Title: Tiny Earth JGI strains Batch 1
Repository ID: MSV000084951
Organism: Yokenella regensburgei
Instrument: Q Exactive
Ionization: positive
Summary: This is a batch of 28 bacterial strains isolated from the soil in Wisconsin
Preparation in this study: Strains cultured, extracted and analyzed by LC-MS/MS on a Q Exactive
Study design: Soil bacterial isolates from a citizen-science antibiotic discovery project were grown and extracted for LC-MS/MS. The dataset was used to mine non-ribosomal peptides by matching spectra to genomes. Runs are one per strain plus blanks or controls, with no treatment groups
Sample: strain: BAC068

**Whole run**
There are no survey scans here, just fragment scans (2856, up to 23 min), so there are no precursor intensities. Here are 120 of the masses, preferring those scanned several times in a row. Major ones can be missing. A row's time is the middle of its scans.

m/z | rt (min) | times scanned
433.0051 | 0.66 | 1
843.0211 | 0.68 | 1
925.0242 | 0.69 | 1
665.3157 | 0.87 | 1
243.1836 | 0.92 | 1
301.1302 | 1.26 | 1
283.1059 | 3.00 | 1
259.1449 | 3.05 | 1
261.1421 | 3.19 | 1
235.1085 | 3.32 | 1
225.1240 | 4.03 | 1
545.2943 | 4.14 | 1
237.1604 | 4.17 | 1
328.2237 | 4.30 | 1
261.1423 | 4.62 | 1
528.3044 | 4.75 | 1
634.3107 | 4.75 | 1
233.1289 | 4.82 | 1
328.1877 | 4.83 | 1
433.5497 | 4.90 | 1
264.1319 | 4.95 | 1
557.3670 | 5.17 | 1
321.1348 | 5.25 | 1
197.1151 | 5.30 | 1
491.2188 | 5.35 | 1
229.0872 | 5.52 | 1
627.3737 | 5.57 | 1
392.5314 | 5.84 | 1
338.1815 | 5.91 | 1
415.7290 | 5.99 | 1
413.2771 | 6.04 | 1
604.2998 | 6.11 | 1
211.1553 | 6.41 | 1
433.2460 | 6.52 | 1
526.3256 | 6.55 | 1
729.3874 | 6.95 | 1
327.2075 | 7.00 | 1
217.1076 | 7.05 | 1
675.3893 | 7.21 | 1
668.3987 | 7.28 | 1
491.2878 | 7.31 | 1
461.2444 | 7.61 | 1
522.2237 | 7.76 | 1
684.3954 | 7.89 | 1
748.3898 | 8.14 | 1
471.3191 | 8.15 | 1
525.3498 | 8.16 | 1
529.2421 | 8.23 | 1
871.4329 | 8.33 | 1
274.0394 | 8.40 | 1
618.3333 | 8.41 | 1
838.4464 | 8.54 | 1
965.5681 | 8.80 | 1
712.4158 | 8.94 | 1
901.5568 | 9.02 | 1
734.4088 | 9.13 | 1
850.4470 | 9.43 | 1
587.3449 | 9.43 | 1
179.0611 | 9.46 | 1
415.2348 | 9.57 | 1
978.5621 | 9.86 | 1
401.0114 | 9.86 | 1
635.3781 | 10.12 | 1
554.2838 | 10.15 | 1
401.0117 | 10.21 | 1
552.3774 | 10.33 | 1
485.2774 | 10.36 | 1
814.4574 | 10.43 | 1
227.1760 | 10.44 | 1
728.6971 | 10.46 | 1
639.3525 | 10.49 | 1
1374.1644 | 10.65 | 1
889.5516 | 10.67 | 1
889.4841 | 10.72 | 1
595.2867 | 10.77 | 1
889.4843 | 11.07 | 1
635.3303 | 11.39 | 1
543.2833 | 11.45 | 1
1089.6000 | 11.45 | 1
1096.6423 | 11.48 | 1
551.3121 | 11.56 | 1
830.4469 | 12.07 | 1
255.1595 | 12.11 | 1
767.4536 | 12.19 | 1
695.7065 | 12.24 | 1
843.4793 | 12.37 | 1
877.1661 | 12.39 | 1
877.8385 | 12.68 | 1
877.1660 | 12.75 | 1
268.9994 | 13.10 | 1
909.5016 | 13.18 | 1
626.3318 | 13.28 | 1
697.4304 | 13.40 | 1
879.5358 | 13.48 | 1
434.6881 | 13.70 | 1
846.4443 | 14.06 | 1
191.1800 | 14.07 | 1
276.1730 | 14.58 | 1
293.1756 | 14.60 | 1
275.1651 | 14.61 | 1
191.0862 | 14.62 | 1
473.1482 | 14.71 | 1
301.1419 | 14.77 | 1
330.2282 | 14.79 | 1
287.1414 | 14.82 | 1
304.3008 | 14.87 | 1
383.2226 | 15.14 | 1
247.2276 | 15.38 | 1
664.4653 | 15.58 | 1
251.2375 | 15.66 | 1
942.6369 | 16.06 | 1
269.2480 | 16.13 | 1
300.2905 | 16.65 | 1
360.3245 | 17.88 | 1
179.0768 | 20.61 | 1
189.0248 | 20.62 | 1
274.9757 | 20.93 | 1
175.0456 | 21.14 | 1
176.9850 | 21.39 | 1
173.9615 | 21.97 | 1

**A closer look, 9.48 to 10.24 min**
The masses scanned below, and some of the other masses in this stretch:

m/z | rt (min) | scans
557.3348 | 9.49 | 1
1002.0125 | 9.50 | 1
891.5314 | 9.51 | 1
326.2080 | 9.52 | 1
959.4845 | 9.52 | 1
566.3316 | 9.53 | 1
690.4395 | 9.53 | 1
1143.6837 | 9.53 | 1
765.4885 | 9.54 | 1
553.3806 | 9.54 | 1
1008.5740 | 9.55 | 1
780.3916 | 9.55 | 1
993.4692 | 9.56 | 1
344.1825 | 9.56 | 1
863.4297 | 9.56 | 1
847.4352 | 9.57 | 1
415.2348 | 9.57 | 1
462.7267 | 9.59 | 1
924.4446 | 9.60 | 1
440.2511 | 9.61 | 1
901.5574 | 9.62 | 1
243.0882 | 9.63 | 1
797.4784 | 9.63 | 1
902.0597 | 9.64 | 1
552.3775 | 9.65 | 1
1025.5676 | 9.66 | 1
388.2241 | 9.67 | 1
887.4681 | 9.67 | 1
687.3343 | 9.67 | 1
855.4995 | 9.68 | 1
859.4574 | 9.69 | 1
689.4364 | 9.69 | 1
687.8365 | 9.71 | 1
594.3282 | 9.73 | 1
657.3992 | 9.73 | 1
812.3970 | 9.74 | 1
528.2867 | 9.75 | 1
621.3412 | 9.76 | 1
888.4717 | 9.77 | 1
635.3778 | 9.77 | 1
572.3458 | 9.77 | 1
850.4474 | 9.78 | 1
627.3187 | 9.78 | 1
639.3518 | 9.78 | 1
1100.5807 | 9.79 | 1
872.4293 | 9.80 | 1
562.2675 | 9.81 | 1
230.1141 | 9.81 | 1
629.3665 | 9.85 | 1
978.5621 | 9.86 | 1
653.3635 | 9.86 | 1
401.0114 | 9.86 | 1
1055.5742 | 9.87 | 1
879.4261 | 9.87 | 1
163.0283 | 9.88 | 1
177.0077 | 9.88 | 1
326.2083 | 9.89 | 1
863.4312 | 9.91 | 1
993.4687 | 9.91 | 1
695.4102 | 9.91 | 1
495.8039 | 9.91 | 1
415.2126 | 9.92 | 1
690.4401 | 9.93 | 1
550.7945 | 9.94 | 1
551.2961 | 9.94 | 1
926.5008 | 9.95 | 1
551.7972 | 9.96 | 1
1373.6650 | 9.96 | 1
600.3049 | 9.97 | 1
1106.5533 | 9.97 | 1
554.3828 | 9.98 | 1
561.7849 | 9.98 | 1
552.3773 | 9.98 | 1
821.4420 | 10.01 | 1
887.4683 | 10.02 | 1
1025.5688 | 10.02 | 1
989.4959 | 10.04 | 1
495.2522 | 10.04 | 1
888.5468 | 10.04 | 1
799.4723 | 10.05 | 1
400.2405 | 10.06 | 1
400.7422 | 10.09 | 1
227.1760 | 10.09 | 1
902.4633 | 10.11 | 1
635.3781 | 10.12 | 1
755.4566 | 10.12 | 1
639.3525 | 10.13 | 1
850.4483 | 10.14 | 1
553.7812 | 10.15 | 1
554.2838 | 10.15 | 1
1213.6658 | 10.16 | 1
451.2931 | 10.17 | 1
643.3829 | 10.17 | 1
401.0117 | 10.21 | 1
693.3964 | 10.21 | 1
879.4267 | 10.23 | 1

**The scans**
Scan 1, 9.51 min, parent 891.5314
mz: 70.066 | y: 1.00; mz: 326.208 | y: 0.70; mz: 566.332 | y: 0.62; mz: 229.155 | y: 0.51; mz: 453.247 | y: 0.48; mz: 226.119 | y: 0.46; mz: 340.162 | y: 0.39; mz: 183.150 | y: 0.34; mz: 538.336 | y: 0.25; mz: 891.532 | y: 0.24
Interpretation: Tentatively CCC(C)C(NC(=O)C(CC(N)=O)NC(=O)C(CCC(N)=O)NC(=O)C1CCCN1C(=O)C(N)CC(C)C)C(=O)N1CCCC1C(=O)N1CCCC1C(=O)NC(CC(C)C)C(=O)O or a related isomer (C42H70N10O11, [M+H]+). This scan alone may not settle the call.
Annotated peaks: 891.532 = C42H71N10O11+ precursor; 326.208 = C16H28N3O4+; 229.155 = C11H21N2O3+; 226.119 = C10H16N3O3+; 183.150 = C10H19N2O+; 70.066 = C4H8N+
Structure candidates for C42H70N10O11 [M+H]+, most likely first: CCC(C)C(NC(=O)C(CC(N)=O)NC(=O)C(CCC(N)=O)NC(=O)C1CCCN1C(=O)C(N)CC(C)C)C(=O)N1CCCC1C(=O)N1CCCC1C(=O)NC(CC(C)C)C(=O)O: 0.10; not listed: 0.90

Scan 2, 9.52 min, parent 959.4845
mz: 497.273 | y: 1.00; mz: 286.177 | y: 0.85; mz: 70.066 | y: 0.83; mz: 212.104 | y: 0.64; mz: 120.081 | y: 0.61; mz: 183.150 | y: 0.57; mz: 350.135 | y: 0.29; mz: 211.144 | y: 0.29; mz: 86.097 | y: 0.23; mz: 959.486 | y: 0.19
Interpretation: Ion C44H67N10O14+, likely [M+H]+ of C44H66N10O14; structure open.
Annotated peaks: 959.486 = C44H67N10O14+ precursor; 350.135 = C16H20N3O6+; 286.177 = C13H24N3O4+; 212.104 = C9H14N3O3+; 211.144 = C11H19N2O2+; 183.150 = C10H19N2O+; 120.081 = C8H10N+; 86.097 = C5H12N+; 70.066 = C4H8N+

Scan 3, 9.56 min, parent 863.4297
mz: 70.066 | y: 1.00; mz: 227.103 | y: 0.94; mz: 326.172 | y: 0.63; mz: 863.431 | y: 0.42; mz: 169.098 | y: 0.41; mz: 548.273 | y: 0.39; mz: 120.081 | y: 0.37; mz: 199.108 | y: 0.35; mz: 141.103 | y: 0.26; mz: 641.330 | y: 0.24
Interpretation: Ion C43H59N8O11+, likely [M+H]+ of C43H58N8O11; structure open.
Annotated peaks: 863.431 = C43H59N8O11+ precursor; 548.273 = C26H38N5O8+; 326.172 = C15H24N3O5+; 227.103 = C10H15N2O4+; 199.108 = C9H15N2O3+; 169.098 = C8H13N2O2+; 141.103 = C7H13N2O+; 120.081 = C8H10N+; 70.066 = C4H8N+

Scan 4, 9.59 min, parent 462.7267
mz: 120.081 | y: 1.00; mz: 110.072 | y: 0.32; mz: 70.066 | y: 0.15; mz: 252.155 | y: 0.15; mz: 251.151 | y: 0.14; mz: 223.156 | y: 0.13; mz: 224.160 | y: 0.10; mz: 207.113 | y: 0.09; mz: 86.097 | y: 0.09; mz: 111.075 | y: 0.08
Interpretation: Low-mass fragments fit 120.081 C8H10N+, 110.072 C5H8N3+, 86.097 C5H12N+.

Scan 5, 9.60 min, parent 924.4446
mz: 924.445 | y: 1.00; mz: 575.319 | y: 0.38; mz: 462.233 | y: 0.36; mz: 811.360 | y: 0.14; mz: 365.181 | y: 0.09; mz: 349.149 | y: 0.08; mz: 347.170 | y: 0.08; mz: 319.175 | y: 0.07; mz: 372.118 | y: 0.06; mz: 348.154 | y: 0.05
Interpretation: Ion C42H63N9NaO13+, likely [M+Na]+ of C42H63N9O13; structure open.
Annotated peaks: 924.445 = C42H63N9NaO13+ precursor; 349.149 = C14H22N4NaO5+; 347.170 = C15H24N4NaO4+; 319.175 = C14H24N4NaO3+

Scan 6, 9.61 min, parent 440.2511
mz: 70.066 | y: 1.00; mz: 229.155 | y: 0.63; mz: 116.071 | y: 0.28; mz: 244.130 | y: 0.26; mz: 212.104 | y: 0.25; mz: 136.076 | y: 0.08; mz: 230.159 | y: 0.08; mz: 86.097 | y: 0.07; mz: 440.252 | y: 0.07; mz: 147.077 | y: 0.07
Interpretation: Low-mass fragments fit 147.077 C5H11N2O3+, 136.076 C8H10NO+, 116.071 C5H10NO2+, 86.097 C5H12N+.

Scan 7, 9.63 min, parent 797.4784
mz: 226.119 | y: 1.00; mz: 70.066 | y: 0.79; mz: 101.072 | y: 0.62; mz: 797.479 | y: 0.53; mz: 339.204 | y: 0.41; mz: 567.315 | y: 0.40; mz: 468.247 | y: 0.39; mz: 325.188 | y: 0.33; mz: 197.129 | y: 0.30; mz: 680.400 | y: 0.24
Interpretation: Ion C37H65N8O11+, likely [M+H]+ of C37H64N8O11; structure open.
Annotated peaks: 797.479 = C37H65N8O11+ precursor; 680.400 = C32H54N7O9+; 567.315 = C26H43N6O8+; 325.188 = C15H25N4O4+; 226.119 = C10H16N3O3+; 197.129 = C10H17N2O2+; 101.072 = C4H9N2O+; 70.066 = C4H8N+

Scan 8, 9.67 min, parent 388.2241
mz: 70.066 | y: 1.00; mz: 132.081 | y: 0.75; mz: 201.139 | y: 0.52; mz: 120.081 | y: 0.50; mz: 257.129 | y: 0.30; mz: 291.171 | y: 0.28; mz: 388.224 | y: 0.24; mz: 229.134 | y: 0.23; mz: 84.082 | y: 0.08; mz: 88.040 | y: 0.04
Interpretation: Best ion formula, uncertain: C21H30N3O4+. Likely class: Carboxylic acids and derivatives.
Annotated peaks: 388.224 = C21H30N3O4+ precursor; 291.171 = C16H23N2O3+ (loss of C5H7NO); 257.129 = C15H17N2O2+; 229.134 = C14H17N2O+; 201.139 = C13H17N2+; 132.081 = C9H10N+; 120.081 = C8H10N+; 88.040 = C3H6NO2+; 84.082 = C5H10N+; 70.066 = C4H8N+

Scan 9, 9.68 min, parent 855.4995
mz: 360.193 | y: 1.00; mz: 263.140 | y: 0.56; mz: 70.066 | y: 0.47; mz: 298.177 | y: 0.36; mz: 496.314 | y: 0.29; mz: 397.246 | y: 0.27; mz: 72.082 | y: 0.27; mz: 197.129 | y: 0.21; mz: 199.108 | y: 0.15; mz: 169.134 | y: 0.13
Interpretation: Tentatively CC(C)C(NC(=O)C(NC(=O)C1CCCN1C(=O)C(N)C(C)O)C(C)C)C(=O)NC(C(=O)N1CCCC1C(=O)N1CCCC1C(=O)NC(Cc1ccccc1)C(=O)O)C(C)C or a related isomer (C43H66N8O10, [M+H]+). Likely class: Polypeptides.
Annotated peaks: 360.193 = C19H26N3O4+; 298.177 = C14H24N3O4+; 263.140 = C14H19N2O3+; 199.108 = C9H15N2O3+; 197.129 = C10H17N2O2+; 169.134 = C9H17N2O+; 72.082 = C4H10N+; 70.066 = C4H8N+

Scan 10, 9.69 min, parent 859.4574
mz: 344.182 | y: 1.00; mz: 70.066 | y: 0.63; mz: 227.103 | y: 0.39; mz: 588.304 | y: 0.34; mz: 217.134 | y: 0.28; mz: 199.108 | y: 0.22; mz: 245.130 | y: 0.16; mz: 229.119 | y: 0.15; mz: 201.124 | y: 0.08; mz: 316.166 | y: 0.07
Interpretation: Ion C41H63N8O12+, likely [M+H]+ of C41H62N8O12; structure open.
Annotated peaks: 344.182 = C15H26N3O6+; 316.166 = C17H22N3O3+; 245.130 = C14H17N2O2+; 229.119 = C10H17N2O4+; 227.103 = C10H15N2O4+; 217.134 = C13H17N2O+; 201.124 = C9H17N2O3+; 199.108 = C9H15N2O3+; 70.066 = C4H8N+

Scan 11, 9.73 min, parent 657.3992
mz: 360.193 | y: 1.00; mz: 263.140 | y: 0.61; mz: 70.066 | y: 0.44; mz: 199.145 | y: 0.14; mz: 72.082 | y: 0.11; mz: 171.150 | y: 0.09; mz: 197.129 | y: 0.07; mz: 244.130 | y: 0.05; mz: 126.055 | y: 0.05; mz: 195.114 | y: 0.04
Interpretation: Tentatively CC(C)C(N)C(=O)NC(C(=O)NC(C(=O)N1CCCC1C(=O)N1CCCC1C(=O)NC(Cc1ccccc1)C(=O)O)C(C)C)C(C)C or a related isomer (C34H52N6O7, [M+H]+). Likely class: Polypeptides.
Annotated peaks: 360.193 = C19H26N3O4+; 263.140 = C14H19N2O3+; 244.130 = C10H18N3O4+; 199.145 = C10H19N2O2+; 197.129 = C10H17N2O2+; 195.114 = C10H15N2O2+; 171.150 = C9H19N2O+; 126.055 = C6H8NO2+; 72.082 = C4H10N+; 70.066 = C4H8N+

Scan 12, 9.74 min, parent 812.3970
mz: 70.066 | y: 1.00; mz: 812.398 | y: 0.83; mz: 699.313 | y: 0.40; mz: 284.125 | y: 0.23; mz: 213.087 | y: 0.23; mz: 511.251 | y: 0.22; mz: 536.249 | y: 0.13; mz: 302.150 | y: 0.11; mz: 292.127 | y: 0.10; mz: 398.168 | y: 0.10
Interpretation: Tentatively CCC(C)C(NC(=O)C1CCCN1C(=O)CNC(=O)C1CCCN1C(=O)C(Cc1ccccc1)NC(=O)C1CCCN1C(=O)C(N)Cc1ccc(O)cc1)C(=O)O or a related isomer (C41H55N7O9, [M+Na]+). This scan alone may not settle the call.
Annotated peaks: 812.398 = C41H55N7NaO9+ precursor; 699.313 = C35H44N6NaO8+; 302.150 = C16H20N3O3+; 70.066 = C4H8N+

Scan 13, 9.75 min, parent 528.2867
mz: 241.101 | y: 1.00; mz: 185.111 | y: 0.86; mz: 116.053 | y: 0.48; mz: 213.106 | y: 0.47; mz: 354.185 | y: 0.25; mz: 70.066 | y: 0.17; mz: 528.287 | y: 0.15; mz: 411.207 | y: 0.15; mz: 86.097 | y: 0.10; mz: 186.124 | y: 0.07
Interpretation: Low-mass fragments fit 86.097 C5H12N+.

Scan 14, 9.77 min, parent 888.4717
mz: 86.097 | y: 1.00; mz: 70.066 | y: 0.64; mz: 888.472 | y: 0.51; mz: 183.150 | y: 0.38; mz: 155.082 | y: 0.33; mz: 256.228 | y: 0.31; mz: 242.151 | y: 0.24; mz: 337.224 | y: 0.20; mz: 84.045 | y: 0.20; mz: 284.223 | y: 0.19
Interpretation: Low-mass fragments fit 155.082 C7H11N2O2+, 86.097 C5H12N+, 84.045 C4H6NO+.

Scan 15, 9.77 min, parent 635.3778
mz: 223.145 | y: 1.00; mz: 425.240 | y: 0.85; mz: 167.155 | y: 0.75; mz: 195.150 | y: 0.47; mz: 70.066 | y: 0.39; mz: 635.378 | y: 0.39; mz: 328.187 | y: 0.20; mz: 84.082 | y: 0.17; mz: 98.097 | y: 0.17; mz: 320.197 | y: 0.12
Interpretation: Ion C31H51N6O8+, likely [M+H]+ of C31H50N6O8; structure open.
Annotated peaks: 635.378 = C31H51N6O8+ precursor; 425.240 = C20H33N4O6+; 328.187 = C15H26N3O5+; 320.197 = C17H26N3O3+; 223.145 = C12H19N2O2+; 195.150 = C11H19N2O+; 167.155 = C10H19N2+; 98.097 = C6H12N+; 84.082 = C5H10N+; 70.066 = C4H8N+

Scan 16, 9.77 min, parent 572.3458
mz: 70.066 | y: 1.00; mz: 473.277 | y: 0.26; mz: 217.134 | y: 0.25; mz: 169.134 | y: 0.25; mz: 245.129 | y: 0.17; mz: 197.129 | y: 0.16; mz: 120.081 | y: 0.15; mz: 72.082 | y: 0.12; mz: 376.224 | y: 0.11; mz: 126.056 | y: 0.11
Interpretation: Tentatively CC(C)CC(NC(=O)C(Cc1ccccc1)NC(=O)C1CCCN1C(=O)C1CCCN1C(=O)C(N)C(C)C)C(=O)O or a related isomer (C30H45N5O6, [M+H]+). Likely class: Polypeptides.
Annotated peaks: 473.277 = C25H37N4O5+ (loss of C5H9NO); 376.224 = C20H30N3O4+; 245.129 = C14H17N2O2+; 217.134 = C13H17N2O+; 197.129 = C10H17N2O2+; 169.134 = C9H17N2O+; 126.056 = C6H8NO2+; 120.081 = C8H10N+; 72.082 = C4H10N+; 70.066 = C4H8N+

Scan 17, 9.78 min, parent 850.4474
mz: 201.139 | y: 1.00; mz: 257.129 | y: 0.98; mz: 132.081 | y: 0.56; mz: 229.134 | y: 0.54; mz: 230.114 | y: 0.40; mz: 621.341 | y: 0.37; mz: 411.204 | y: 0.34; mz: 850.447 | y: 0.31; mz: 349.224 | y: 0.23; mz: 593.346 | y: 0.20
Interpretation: Best ion formula, uncertain: C42H60N9O10+.
Annotated peaks: 850.447 = C42H60N9O10+ precursor; 257.129 = C15H17N2O2+; 230.114 = C9H16N3O4+; 229.134 = C14H17N2O+; 201.139 = C13H17N2+; 132.081 = C9H10N+

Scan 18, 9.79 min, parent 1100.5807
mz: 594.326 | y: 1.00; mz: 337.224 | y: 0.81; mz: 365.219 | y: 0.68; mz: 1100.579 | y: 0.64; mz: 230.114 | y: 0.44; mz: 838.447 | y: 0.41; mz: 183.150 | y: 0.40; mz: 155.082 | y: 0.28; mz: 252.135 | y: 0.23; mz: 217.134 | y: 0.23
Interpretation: The ion is C55H78N11O13+. Likely class: Carboxylic acids and derivatives.
Annotated peaks: 1100.579 = C55H78N11O13+ precursor; 252.135 = C12H18N3O3+; 230.114 = C9H16N3O4+; 217.134 = C13H17N2O+; 183.150 = C10H19N2O+; 155.082 = C7H11N2O2+

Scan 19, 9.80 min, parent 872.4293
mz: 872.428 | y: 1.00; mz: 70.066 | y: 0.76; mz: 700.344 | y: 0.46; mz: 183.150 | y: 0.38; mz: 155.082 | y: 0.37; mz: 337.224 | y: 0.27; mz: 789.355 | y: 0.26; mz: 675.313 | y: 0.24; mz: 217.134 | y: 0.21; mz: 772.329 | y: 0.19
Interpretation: Low-mass fragments fit 155.082 C7H11N2O2+.

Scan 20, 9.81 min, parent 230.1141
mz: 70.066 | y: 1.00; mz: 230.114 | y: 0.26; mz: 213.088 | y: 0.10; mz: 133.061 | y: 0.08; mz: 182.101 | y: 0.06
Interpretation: Tentatively prolylasparagine, NC(=O)CC(NC(=O)C1CCCN1)C(=O)O or a related isomer (C9H15N3O4, [M+H]+). Likely class: Peptidomimetics.
Annotated peaks: 230.114 = C9H16N3O4+ precursor; 213.088 = C9H13N2O4+ (loss of NH3); 133.061 = C4H9N2O3+ (loss of C5H7NO); 70.066 = C4H8N+

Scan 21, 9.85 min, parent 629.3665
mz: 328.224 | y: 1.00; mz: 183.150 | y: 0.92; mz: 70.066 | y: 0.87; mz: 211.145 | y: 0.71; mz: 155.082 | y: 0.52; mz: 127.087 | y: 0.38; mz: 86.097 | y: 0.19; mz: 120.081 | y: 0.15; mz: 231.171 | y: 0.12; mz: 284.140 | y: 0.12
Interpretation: Tentatively CCC(C)C(NC(=O)C1CCCN1C(=O)C(Cc1ccccc1)NC(=O)C1CCCN1C(=O)CN)C(=O)NC(C(=O)O)C(C)C or a related isomer (C32H48N6O7, [M+H]+). Likely class: Polypeptides.
Annotated peaks: 328.224 = C16H30N3O4+; 284.140 = C16H18N3O2+; 231.171 = C11H23N2O3+; 211.145 = C11H19N2O2+; 183.150 = C10H19N2O+; 155.082 = C7H11N2O2+; 127.087 = C6H11N2O+; 120.081 = C8H10N+; 86.097 = C5H12N+; 70.066 = C4H8N+
Structure candidates for C32H48N6O7 [M+H]+, most likely first: CCC(C)C(NC(=O)C1CCCN1C(=O)C(Cc1ccccc1)NC(=O)C1CCCN1C(=O)CN)C(=O)NC(C(=O)O)C(C)C: 0.42; CC(C)CC(NC(=O)C1CCCN1C(=O)C(Cc1ccccc1)NC(=O)C1CCCN1C(=O)CN)C(=O)NC(C(=O)O)C(C)C (in silico): 0.07; not listed: 0.51

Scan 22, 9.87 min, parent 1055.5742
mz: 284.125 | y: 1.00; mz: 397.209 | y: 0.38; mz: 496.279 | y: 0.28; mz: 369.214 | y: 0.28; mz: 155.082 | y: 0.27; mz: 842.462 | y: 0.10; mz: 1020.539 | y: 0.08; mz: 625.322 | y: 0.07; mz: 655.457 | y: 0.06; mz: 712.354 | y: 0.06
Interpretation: Low-mass fragments fit 155.082 C7H11N2O2+.

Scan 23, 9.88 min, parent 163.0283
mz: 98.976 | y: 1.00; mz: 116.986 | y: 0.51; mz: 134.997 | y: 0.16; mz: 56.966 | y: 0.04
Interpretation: Likely inorganic or metal-containing ion.

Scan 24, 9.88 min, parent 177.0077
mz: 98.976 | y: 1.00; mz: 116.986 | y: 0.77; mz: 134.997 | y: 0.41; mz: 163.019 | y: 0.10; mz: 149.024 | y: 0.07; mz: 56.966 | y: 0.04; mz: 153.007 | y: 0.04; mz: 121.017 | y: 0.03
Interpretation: Probably not a sample metabolite as such: calcium adduct ion, CaC4H9O5+.

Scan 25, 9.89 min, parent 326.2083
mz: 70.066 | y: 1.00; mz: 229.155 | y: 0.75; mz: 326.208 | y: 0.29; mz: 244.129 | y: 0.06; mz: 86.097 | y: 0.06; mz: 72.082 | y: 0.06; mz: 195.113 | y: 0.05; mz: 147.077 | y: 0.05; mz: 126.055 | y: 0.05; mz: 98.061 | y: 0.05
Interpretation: Tentatively Pro-Pro-Ile, CCC(C)C(NC(=O)C1CCCN1C(=O)C1CCCN1)C(=O)O or a related isomer (C16H27N3O4, [M+H]+). Likely class: Polypeptides.
Annotated peaks: 326.208 = C16H28N3O4+ precursor; 244.129 = C10H18N3O4+ (loss of C6H10); 229.155 = C11H21N2O3+ (loss of C5H7NO); 195.113 = C10H15N2O2+; 147.077 = C5H11N2O3+; 126.055 = C6H8NO2+; 98.061 = C5H8NO+; 86.097 = C5H12N+; 72.082 = C4H10N+; 70.066 = C4H8N+
Structure candidates for C16H27N3O4 [M+H]+, most likely first: Pro-Pro-Ile, CCC(C)C(NC(=O)C1CCCN1C(=O)C1CCCN1)C(=O)O: 0.05; Pro-Pro-Leu, CC(C)CC(NC(=O)C1CCCN1C(=O)C1CCCN1)C(=O)O: 0.05; not listed: 0.90

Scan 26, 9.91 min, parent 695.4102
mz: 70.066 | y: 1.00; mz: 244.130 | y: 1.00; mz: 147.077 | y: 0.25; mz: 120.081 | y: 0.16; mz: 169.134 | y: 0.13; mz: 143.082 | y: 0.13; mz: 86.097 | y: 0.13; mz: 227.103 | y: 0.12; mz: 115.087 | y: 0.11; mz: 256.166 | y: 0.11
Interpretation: Ion C32H55N8O9+, likely [M+H]+ of C32H54N8O9; structure open.
Annotated peaks: 256.166 = C12H22N3O3+; 244.130 = C10H18N3O4+; 227.103 = C10H15N2O4+; 169.134 = C9H17N2O+; 147.077 = C5H11N2O3+; 143.082 = C6H11N2O2+; 120.081 = C8H10N+; 115.087 = C5H11N2O+; 86.097 = C5H12N+; 70.066 = C4H8N+

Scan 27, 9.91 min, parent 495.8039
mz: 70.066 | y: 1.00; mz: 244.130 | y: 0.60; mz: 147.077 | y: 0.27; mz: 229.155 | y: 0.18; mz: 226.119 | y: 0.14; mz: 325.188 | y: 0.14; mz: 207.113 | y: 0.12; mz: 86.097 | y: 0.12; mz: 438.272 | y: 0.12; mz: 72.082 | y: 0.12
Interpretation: Low-mass fragments fit 147.077 C5H11N2O3+, 86.097 C5H12N+.

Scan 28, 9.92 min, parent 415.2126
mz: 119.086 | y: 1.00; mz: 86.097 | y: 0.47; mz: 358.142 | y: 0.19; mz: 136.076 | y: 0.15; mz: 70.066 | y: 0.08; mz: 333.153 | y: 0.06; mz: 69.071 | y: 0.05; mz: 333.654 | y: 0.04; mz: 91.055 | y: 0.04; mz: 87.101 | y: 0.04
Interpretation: Low-mass fragments fit 136.076 C8H10NO+, 119.086 C9H11+, 86.097 C5H12N+.

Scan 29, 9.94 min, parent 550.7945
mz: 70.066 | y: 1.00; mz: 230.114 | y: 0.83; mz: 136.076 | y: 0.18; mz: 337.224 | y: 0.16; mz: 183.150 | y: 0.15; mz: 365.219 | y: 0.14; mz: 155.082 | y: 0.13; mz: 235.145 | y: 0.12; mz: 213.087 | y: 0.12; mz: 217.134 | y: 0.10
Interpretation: Low-mass fragments fit 155.082 C7H11N2O2+, 136.076 C8H10NO+.

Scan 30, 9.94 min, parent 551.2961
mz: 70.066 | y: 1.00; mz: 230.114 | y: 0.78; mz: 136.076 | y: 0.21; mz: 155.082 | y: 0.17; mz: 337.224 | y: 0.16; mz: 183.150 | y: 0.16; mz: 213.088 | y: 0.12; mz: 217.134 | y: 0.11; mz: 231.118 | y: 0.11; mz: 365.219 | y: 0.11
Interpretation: Low-mass fragments fit 155.082 C7H11N2O2+, 136.076 C8H10NO+.

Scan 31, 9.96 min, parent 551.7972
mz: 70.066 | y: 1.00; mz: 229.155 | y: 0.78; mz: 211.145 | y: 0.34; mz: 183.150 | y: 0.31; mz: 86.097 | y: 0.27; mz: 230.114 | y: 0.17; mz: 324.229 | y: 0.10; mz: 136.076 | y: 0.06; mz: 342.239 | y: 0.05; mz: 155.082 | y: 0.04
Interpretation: Low-mass fragments fit 136.076 C8H10NO+, 86.097 C5H12N+.

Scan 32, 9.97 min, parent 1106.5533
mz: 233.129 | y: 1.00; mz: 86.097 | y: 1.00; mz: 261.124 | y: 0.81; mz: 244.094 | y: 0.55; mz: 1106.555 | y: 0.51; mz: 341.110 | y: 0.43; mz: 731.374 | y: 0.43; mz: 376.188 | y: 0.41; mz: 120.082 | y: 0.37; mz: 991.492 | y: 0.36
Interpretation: Low-mass fragments fit 120.082 C8H10N+, 86.097 C5H12N+.

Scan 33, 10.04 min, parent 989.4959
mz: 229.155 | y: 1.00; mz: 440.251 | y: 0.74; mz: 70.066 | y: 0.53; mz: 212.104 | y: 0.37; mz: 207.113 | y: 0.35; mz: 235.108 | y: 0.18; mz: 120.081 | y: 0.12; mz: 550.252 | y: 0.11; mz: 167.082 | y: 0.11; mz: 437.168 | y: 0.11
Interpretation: Best ion formula, uncertain: C45H69N10O15+.
Annotated peaks: 235.108 = C12H15N2O3+; 229.155 = C11H21N2O3+; 212.104 = C9H14N3O3+; 207.113 = C11H15N2O2+; 167.082 = C8H11N2O2+; 120.081 = C8H10N+; 70.066 = C4H8N+

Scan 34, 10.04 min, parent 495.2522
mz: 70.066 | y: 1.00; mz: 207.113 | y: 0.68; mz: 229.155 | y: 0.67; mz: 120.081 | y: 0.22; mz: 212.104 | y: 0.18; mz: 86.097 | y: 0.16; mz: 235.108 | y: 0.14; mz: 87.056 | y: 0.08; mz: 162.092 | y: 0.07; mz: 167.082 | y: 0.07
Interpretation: Low-mass fragments fit 167.082 C8H11N2O2+, 120.081 C8H10N+, 87.056 C3H7N2O+, 86.097 C5H12N+.

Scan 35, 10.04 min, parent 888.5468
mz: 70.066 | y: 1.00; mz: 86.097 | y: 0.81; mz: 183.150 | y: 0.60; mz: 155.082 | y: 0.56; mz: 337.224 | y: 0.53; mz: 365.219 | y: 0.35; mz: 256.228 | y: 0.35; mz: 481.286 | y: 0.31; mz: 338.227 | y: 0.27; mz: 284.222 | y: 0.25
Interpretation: Low-mass fragments fit 155.082 C7H11N2O2+, 86.097 C5H12N+.

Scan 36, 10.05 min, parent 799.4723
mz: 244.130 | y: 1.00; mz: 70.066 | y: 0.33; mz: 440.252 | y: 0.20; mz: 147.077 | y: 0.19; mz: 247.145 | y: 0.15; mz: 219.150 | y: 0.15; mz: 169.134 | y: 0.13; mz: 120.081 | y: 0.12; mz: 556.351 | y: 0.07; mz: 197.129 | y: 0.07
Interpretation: Best ion formula, uncertain: C40H63N8O9+. This scan alone may not settle the call.
Annotated peaks: 440.252 = C20H34N5O6+; 247.145 = C14H19N2O2+; 244.130 = C10H18N3O4+; 219.150 = C13H19N2O+; 197.129 = C10H17N2O2+; 169.134 = C9H17N2O+; 147.077 = C5H11N2O3+; 120.081 = C8H10N+; 70.066 = C4H8N+

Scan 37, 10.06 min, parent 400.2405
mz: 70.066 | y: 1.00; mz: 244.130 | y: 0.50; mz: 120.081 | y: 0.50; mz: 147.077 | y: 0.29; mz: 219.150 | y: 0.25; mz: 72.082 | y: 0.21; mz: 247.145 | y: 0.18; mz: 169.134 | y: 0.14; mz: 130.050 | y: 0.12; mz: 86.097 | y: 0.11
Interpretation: Low-mass fragments fit 169.134 C9H17N2O+, 147.077 C5H11N2O3+, 130.050 C5H8NO3+, 120.081 C8H10N+, 86.097 C5H12N+.

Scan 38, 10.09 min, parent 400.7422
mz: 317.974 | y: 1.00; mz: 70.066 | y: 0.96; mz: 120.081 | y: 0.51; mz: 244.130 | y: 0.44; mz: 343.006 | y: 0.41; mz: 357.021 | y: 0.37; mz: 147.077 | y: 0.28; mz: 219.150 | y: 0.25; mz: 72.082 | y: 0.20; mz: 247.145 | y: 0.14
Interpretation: Low-mass fragments fit 147.077 C5H11N2O3+, 120.081 C8H10N+.

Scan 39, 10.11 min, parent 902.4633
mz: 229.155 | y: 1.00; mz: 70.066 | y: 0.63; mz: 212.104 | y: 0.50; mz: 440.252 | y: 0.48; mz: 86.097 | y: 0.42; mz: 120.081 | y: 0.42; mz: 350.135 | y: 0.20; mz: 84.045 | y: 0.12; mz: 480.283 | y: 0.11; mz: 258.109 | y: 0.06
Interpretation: Tentatively CCC(C)C(NC(=O)C1CCCN1C(=O)C(CC(N)=O)NC(=O)C1CCCN1C(=O)C(NC(=O)C(CC(=O)O)NC(=O)C(CO)NC(=O)C(N)Cc1ccccc1)C(C)CC)C(=O)O or a related isomer (C42H63N9O13, [M+H]+).
Annotated peaks: 350.135 = C14H18N6O5+•; 258.109 = C10H16N3O5+; 229.155 = C11H21N2O3+; 212.104 = C9H14N3O3+; 120.081 = C8H10N+; 86.097 = C5H12N+; 84.045 = C4H6NO+; 70.066 = C4H8N+
Structure candidates for C42H63N9O13 [M+H]+, most likely first: CCC(C)C(NC(=O)C1CCCN1C(=O)C(CC(N)=O)NC(=O)C1CCCN1C(=O)C(NC(=O)C(CC(=O)O)NC(=O)C(CO)NC(=O)C(N)Cc1ccccc1)C(C)CC)C(=O)O: 0.28; CCC(C)C(NC(=O)C(CC(=O)O)NC(=O)C(CO)NC(=O)C(N)Cc1ccccc1)C(=O)N1CCCC1C(=O)NC(CC(N)=O)C(=O)N1CCCC1C(=O)NC(CC(C)C)C(=O)O (in silico): 0.03; not listed: 0.69

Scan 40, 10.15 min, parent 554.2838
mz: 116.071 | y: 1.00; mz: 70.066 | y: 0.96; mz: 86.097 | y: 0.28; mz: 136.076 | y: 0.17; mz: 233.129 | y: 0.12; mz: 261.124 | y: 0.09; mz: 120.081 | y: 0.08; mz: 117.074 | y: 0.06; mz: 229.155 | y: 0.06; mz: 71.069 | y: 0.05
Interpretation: Low-mass fragments fit 136.076 C8H10NO+, 120.081 C8H10N+, 116.071 C5H10NO2+, 86.097 C5H12N+.

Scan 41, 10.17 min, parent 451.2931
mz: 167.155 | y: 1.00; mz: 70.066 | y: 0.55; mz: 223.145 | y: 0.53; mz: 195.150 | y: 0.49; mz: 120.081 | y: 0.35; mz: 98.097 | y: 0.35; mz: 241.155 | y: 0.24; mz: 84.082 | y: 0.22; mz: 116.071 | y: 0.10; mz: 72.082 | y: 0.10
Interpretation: Best ion formula, uncertain: C23H39N4O5+.
Annotated peaks: 241.155 = C12H21N2O3+; 223.145 = C12H19N2O2+; 195.150 = C11H19N2O+; 167.155 = C10H19N2+; 120.081 = C8H10N+; 116.071 = C5H10NO2+; 98.097 = C6H12N+; 84.082 = C5H10N+; 72.082 = C4H10N+; 70.066 = C4H8N+

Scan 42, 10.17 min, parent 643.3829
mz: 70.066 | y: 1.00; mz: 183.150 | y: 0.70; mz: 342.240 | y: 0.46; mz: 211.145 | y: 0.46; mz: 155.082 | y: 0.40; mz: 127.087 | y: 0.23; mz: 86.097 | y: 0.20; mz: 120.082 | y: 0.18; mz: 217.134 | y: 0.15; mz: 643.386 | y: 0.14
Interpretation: Ion C33H51N6O7+, likely [M+H]+ of C33H50N6O7; structure open. Likely class: Polypeptides.
Annotated peaks: 643.386 = C33H51N6O7+ precursor; 342.240 = C17H32N3O4+; 217.134 = C13H17N2O+; 211.145 = C11H19N2O2+; 183.150 = C10H19N2O+; 155.082 = C7H11N2O2+; 127.087 = C6H11N2O+; 120.082 = C8H10N+; 86.097 = C5H12N+; 70.066 = C4H8N+
Structure candidates for C33H50N6O7 [M+H]+, most likely first: CCC(C)C(NC(=O)C(NC(=O)C1CCCN1C(=O)C(Cc1ccccc1)NC(=O)C1CCCN1C(=O)CN)C(C)CC)C(=O)O: 0.20; CCC(C)C(NC(=O)C1CCCN1C(=O)C(Cc1ccccc1)NC(=O)C1CCCN1C(=O)CN)C(=O)NC(CC(C)C)C(=O)O: 0.08; not listed: 0.72

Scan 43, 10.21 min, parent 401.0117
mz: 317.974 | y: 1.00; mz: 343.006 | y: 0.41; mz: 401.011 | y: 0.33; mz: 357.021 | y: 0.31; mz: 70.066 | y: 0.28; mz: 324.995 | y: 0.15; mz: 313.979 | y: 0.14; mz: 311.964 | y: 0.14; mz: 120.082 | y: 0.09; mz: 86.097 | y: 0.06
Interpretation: Precursor loses CO2 to 357.021. Low-mass fragments fit 120.082 C8H10N+, 86.097 C5H12N+.

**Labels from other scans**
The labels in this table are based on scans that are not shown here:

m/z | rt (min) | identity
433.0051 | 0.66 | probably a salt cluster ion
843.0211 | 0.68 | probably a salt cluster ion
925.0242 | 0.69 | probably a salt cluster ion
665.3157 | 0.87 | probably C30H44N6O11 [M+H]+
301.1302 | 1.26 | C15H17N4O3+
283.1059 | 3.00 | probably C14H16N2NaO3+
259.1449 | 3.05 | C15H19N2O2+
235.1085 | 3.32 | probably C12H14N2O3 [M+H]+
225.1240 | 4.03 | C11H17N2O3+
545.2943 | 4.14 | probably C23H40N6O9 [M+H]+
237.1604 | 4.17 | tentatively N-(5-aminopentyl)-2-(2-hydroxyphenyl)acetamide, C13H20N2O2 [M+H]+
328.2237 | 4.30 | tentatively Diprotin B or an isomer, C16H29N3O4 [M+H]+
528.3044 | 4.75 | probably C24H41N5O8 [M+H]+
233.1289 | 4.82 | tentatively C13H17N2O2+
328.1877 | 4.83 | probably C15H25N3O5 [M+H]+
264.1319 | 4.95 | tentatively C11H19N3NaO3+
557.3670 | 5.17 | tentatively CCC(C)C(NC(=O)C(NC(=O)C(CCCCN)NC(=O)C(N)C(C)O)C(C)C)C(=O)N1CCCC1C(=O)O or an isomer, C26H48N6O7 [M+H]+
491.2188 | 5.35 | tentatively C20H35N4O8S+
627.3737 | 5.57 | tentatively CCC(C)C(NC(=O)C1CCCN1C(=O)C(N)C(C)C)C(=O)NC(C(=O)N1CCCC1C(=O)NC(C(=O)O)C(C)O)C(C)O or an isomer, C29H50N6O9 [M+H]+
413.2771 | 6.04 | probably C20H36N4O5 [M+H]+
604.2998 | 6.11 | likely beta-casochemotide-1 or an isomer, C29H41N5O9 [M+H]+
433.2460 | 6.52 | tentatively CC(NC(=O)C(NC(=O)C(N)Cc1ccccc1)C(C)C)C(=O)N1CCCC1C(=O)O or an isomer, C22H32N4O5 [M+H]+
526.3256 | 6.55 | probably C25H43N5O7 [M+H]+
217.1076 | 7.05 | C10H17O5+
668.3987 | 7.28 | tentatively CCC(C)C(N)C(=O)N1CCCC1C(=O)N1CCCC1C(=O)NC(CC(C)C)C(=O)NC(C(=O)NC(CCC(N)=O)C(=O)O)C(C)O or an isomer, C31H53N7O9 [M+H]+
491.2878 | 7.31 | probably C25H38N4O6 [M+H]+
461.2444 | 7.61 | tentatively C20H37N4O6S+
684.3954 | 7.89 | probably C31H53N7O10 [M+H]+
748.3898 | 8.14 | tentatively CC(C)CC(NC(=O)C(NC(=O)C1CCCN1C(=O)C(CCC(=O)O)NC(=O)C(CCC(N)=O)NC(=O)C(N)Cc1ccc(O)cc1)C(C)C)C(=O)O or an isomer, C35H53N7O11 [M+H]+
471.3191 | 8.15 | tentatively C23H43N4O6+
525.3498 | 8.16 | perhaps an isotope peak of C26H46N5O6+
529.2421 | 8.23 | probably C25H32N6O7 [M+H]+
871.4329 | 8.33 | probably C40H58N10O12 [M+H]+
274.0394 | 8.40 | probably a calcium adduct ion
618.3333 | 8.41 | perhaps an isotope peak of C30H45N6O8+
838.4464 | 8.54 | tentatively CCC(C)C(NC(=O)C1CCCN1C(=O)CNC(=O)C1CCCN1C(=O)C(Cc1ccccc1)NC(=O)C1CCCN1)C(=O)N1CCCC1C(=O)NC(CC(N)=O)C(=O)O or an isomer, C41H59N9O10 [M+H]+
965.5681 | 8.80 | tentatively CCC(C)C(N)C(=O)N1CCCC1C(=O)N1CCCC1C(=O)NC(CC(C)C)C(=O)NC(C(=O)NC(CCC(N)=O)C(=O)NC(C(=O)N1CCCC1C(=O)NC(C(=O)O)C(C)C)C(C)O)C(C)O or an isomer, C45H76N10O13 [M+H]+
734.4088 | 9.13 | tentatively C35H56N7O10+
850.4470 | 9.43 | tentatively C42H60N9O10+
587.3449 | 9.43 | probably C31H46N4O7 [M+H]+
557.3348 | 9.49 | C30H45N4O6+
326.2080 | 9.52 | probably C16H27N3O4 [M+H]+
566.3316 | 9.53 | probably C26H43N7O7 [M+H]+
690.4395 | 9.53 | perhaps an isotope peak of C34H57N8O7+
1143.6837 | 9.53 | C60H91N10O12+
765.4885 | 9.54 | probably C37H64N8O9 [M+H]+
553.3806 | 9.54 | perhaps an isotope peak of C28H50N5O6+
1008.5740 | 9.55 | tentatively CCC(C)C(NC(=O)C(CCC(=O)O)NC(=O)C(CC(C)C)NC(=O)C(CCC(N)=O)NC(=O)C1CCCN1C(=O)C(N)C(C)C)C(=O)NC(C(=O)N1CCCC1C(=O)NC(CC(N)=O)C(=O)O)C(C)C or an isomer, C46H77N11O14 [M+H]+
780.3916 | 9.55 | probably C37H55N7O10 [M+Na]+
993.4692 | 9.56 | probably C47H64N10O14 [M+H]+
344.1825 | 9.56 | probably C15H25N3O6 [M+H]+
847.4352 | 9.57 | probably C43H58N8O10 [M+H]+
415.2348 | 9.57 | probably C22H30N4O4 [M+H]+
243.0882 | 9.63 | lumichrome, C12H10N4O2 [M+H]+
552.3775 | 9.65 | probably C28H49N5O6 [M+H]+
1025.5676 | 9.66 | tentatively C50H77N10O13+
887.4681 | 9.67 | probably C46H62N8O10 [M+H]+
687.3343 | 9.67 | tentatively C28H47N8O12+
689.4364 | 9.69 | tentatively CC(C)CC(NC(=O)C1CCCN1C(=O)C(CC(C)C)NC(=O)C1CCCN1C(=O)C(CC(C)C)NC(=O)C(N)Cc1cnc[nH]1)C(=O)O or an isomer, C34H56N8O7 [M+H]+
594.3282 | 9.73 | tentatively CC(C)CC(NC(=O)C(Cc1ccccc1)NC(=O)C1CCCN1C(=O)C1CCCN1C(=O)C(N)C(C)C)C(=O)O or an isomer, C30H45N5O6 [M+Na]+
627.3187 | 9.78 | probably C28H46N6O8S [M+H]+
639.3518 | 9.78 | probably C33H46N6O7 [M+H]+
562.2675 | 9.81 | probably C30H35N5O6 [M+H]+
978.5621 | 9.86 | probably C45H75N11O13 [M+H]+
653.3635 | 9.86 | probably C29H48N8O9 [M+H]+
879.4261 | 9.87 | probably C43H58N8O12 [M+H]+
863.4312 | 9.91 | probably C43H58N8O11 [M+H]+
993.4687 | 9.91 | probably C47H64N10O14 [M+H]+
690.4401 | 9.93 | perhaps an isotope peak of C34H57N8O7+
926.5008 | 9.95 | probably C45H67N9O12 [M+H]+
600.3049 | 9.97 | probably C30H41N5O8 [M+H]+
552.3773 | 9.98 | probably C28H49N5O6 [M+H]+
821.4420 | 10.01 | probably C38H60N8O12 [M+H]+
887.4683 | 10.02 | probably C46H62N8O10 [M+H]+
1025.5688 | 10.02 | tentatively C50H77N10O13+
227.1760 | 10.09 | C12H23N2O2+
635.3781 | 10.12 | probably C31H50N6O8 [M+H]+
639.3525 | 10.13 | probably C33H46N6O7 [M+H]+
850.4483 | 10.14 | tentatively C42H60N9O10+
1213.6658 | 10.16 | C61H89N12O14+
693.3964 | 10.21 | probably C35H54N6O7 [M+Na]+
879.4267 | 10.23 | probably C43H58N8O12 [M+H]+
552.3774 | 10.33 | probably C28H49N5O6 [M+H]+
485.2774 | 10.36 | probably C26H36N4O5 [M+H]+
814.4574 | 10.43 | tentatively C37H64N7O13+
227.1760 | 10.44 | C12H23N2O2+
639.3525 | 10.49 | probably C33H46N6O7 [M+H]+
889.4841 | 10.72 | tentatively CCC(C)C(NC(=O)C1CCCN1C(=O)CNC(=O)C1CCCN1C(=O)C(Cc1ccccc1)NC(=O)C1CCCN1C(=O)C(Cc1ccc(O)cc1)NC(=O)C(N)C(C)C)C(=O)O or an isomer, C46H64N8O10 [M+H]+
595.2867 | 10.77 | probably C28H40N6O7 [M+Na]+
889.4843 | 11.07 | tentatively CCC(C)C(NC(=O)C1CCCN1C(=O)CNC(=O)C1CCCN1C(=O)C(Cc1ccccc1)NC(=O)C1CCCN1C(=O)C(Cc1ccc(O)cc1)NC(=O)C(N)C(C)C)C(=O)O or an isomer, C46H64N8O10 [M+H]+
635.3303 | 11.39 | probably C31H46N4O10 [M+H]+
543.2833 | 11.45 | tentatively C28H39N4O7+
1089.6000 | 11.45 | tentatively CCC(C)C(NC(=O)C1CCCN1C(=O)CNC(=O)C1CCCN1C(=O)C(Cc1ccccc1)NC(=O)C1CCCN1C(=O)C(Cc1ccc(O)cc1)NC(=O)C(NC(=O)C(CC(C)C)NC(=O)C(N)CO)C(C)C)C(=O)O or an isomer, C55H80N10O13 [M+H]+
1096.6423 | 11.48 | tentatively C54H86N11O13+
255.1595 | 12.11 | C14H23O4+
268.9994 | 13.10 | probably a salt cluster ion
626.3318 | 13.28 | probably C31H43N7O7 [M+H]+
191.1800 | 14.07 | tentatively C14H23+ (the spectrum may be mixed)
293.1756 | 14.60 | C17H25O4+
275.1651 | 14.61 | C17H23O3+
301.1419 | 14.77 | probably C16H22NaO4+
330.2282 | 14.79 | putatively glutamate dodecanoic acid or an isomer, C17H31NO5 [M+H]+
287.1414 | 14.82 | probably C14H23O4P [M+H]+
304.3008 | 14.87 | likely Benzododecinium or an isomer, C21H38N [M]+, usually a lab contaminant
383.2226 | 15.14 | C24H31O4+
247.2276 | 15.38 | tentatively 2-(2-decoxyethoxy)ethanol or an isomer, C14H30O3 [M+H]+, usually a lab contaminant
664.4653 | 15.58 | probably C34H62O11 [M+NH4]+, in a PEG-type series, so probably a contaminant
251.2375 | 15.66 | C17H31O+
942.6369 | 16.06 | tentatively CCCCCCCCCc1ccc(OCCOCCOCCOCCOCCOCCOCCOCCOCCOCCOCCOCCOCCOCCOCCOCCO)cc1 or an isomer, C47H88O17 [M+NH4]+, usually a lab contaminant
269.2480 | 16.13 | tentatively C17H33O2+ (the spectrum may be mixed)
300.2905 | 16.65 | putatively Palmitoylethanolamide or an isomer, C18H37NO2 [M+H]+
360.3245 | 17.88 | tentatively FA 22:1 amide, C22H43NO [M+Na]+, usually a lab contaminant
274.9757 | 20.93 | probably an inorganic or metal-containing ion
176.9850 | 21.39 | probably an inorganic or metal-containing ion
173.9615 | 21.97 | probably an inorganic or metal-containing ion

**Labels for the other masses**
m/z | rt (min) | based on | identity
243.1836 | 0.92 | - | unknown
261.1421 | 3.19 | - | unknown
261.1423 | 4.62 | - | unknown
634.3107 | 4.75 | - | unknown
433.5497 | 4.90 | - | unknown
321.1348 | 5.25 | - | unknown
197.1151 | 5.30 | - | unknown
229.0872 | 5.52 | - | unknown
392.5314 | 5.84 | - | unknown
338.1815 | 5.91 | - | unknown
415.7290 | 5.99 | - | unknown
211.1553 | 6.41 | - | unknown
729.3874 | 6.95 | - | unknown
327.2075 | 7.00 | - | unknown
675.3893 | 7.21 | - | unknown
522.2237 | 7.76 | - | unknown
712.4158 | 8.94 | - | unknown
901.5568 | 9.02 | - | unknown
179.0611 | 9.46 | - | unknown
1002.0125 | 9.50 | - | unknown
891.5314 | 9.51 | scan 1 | tentatively CCC(C)C(NC(=O)C(CC(N)=O)NC(=O)C(CCC(N)=O)NC(=O)C1CCCN1C(=O)C(N)CC(C)C)C(=O)N1CCCC1C(=O)N1CCCC1C(=O)NC(CC(C)C)C(=O)O or an isomer, C42H70N10O11 [M+H]+
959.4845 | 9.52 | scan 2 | probably C44H66N10O14 [M+H]+
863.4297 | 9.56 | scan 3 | probably C43H58N8O11 [M+H]+
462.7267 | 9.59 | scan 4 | unknown
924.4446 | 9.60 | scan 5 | probably C42H63N9O13 [M+Na]+
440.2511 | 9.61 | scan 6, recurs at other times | unknown (perhaps background, or a peak's tail)
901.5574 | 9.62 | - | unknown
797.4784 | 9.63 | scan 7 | probably C37H64N8O11 [M+H]+
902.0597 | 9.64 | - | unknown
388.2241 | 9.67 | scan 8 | tentatively C21H30N3O4+
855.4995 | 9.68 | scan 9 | tentatively CC(C)C(NC(=O)C(NC(=O)C1CCCN1C(=O)C(N)C(C)O)C(C)C)C(=O)NC(C(=O)N1CCCC1C(=O)N1CCCC1C(=O)NC(Cc1ccccc1)C(=O)O)C(C)C or an isomer, C43H66N8O10 [M+H]+
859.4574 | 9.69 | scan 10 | probably C41H62N8O12 [M+H]+
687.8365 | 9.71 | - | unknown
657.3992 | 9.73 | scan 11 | tentatively CC(C)C(N)C(=O)NC(C(=O)NC(C(=O)N1CCCC1C(=O)N1CCCC1C(=O)NC(Cc1ccccc1)C(=O)O)C(C)C)C(C)C or an isomer, C34H52N6O7 [M+H]+
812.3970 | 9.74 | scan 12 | tentatively CCC(C)C(NC(=O)C1CCCN1C(=O)CNC(=O)C1CCCN1C(=O)C(Cc1ccccc1)NC(=O)C1CCCN1C(=O)C(N)Cc1ccc(O)cc1)C(=O)O or an isomer, C41H55N7O9 [M+Na]+
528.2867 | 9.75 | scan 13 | unknown
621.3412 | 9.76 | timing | probably [M+H-H2O]+ of the molecule that gives 639.3518 (C33H46N6O7)
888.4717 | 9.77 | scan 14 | unknown
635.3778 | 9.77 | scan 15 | probably C31H50N6O8 [M+H]+
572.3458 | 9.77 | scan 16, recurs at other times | tentatively CC(C)CC(NC(=O)C(Cc1ccccc1)NC(=O)C1CCCN1C(=O)C1CCCN1C(=O)C(N)C(C)C)C(=O)O or an isomer, C30H45N5O6 [M+H]+ (perhaps background, or a peak's tail)
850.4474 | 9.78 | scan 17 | tentatively C42H60N9O10+
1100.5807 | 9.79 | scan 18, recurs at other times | C55H78N11O13+ (perhaps background, or a peak's tail)
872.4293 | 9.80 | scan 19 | unknown
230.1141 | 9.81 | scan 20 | tentatively prolylasparagine or an isomer, C9H15N3O4 [M+H]+
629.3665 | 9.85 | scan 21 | tentatively CCC(C)C(NC(=O)C1CCCN1C(=O)C(Cc1ccccc1)NC(=O)C1CCCN1C(=O)CN)C(=O)NC(C(=O)O)C(C)C or an isomer, C32H48N6O7 [M+H]+
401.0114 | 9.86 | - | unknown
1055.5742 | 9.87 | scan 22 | unknown
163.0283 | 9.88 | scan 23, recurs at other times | probably an inorganic or metal-containing ion (perhaps background, or a peak's tail)
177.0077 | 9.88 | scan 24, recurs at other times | probably a calcium adduct ion (perhaps background, or a peak's tail)
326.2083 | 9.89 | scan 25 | tentatively Pro-Pro-Ile or an isomer, C16H27N3O4 [M+H]+
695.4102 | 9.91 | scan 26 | probably C32H54N8O9 [M+H]+
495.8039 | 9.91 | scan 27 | unknown
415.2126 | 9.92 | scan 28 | unknown
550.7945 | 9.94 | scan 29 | unknown
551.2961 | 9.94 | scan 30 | unknown
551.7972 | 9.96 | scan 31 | unknown
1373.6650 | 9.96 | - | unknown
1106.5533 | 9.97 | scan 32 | unknown
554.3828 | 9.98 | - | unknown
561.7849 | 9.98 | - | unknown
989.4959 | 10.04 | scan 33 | tentatively C45H69N10O15+
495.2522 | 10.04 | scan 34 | unknown
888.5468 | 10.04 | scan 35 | unknown
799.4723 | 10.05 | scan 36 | tentatively C40H63N8O9+
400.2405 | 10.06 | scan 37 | unknown
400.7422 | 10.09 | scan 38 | unknown
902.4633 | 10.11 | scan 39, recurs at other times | tentatively CCC(C)C(NC(=O)C1CCCN1C(=O)C(CC(N)=O)NC(=O)C1CCCN1C(=O)C(NC(=O)C(CC(=O)O)NC(=O)C(CO)NC(=O)C(N)Cc1ccccc1)C(C)CC)C(=O)O or an isomer, C42H63N9O13 [M+H]+ (perhaps background, or a peak's tail)
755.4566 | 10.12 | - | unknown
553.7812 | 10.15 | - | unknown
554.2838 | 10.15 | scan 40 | unknown
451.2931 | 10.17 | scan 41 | tentatively C23H39N4O5+
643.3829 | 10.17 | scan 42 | probably C33H50N6O7 [M+H]+
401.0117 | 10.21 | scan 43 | unknown
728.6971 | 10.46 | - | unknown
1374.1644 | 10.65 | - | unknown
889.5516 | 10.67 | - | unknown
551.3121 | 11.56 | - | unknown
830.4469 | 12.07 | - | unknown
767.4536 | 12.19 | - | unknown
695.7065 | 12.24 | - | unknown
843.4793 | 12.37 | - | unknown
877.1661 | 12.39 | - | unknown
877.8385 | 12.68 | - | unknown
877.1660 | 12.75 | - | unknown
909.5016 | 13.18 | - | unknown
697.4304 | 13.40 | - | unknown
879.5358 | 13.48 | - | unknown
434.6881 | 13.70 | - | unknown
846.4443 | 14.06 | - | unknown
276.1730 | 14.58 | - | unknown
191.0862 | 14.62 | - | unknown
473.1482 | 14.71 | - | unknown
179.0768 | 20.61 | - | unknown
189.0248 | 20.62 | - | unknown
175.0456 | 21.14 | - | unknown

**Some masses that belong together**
- At 9.78 min, 2 masses probably come from one molecule, C33H46N6O7: 639.3518 [M+H]+ and 621.3412 [M+H-H2O]+.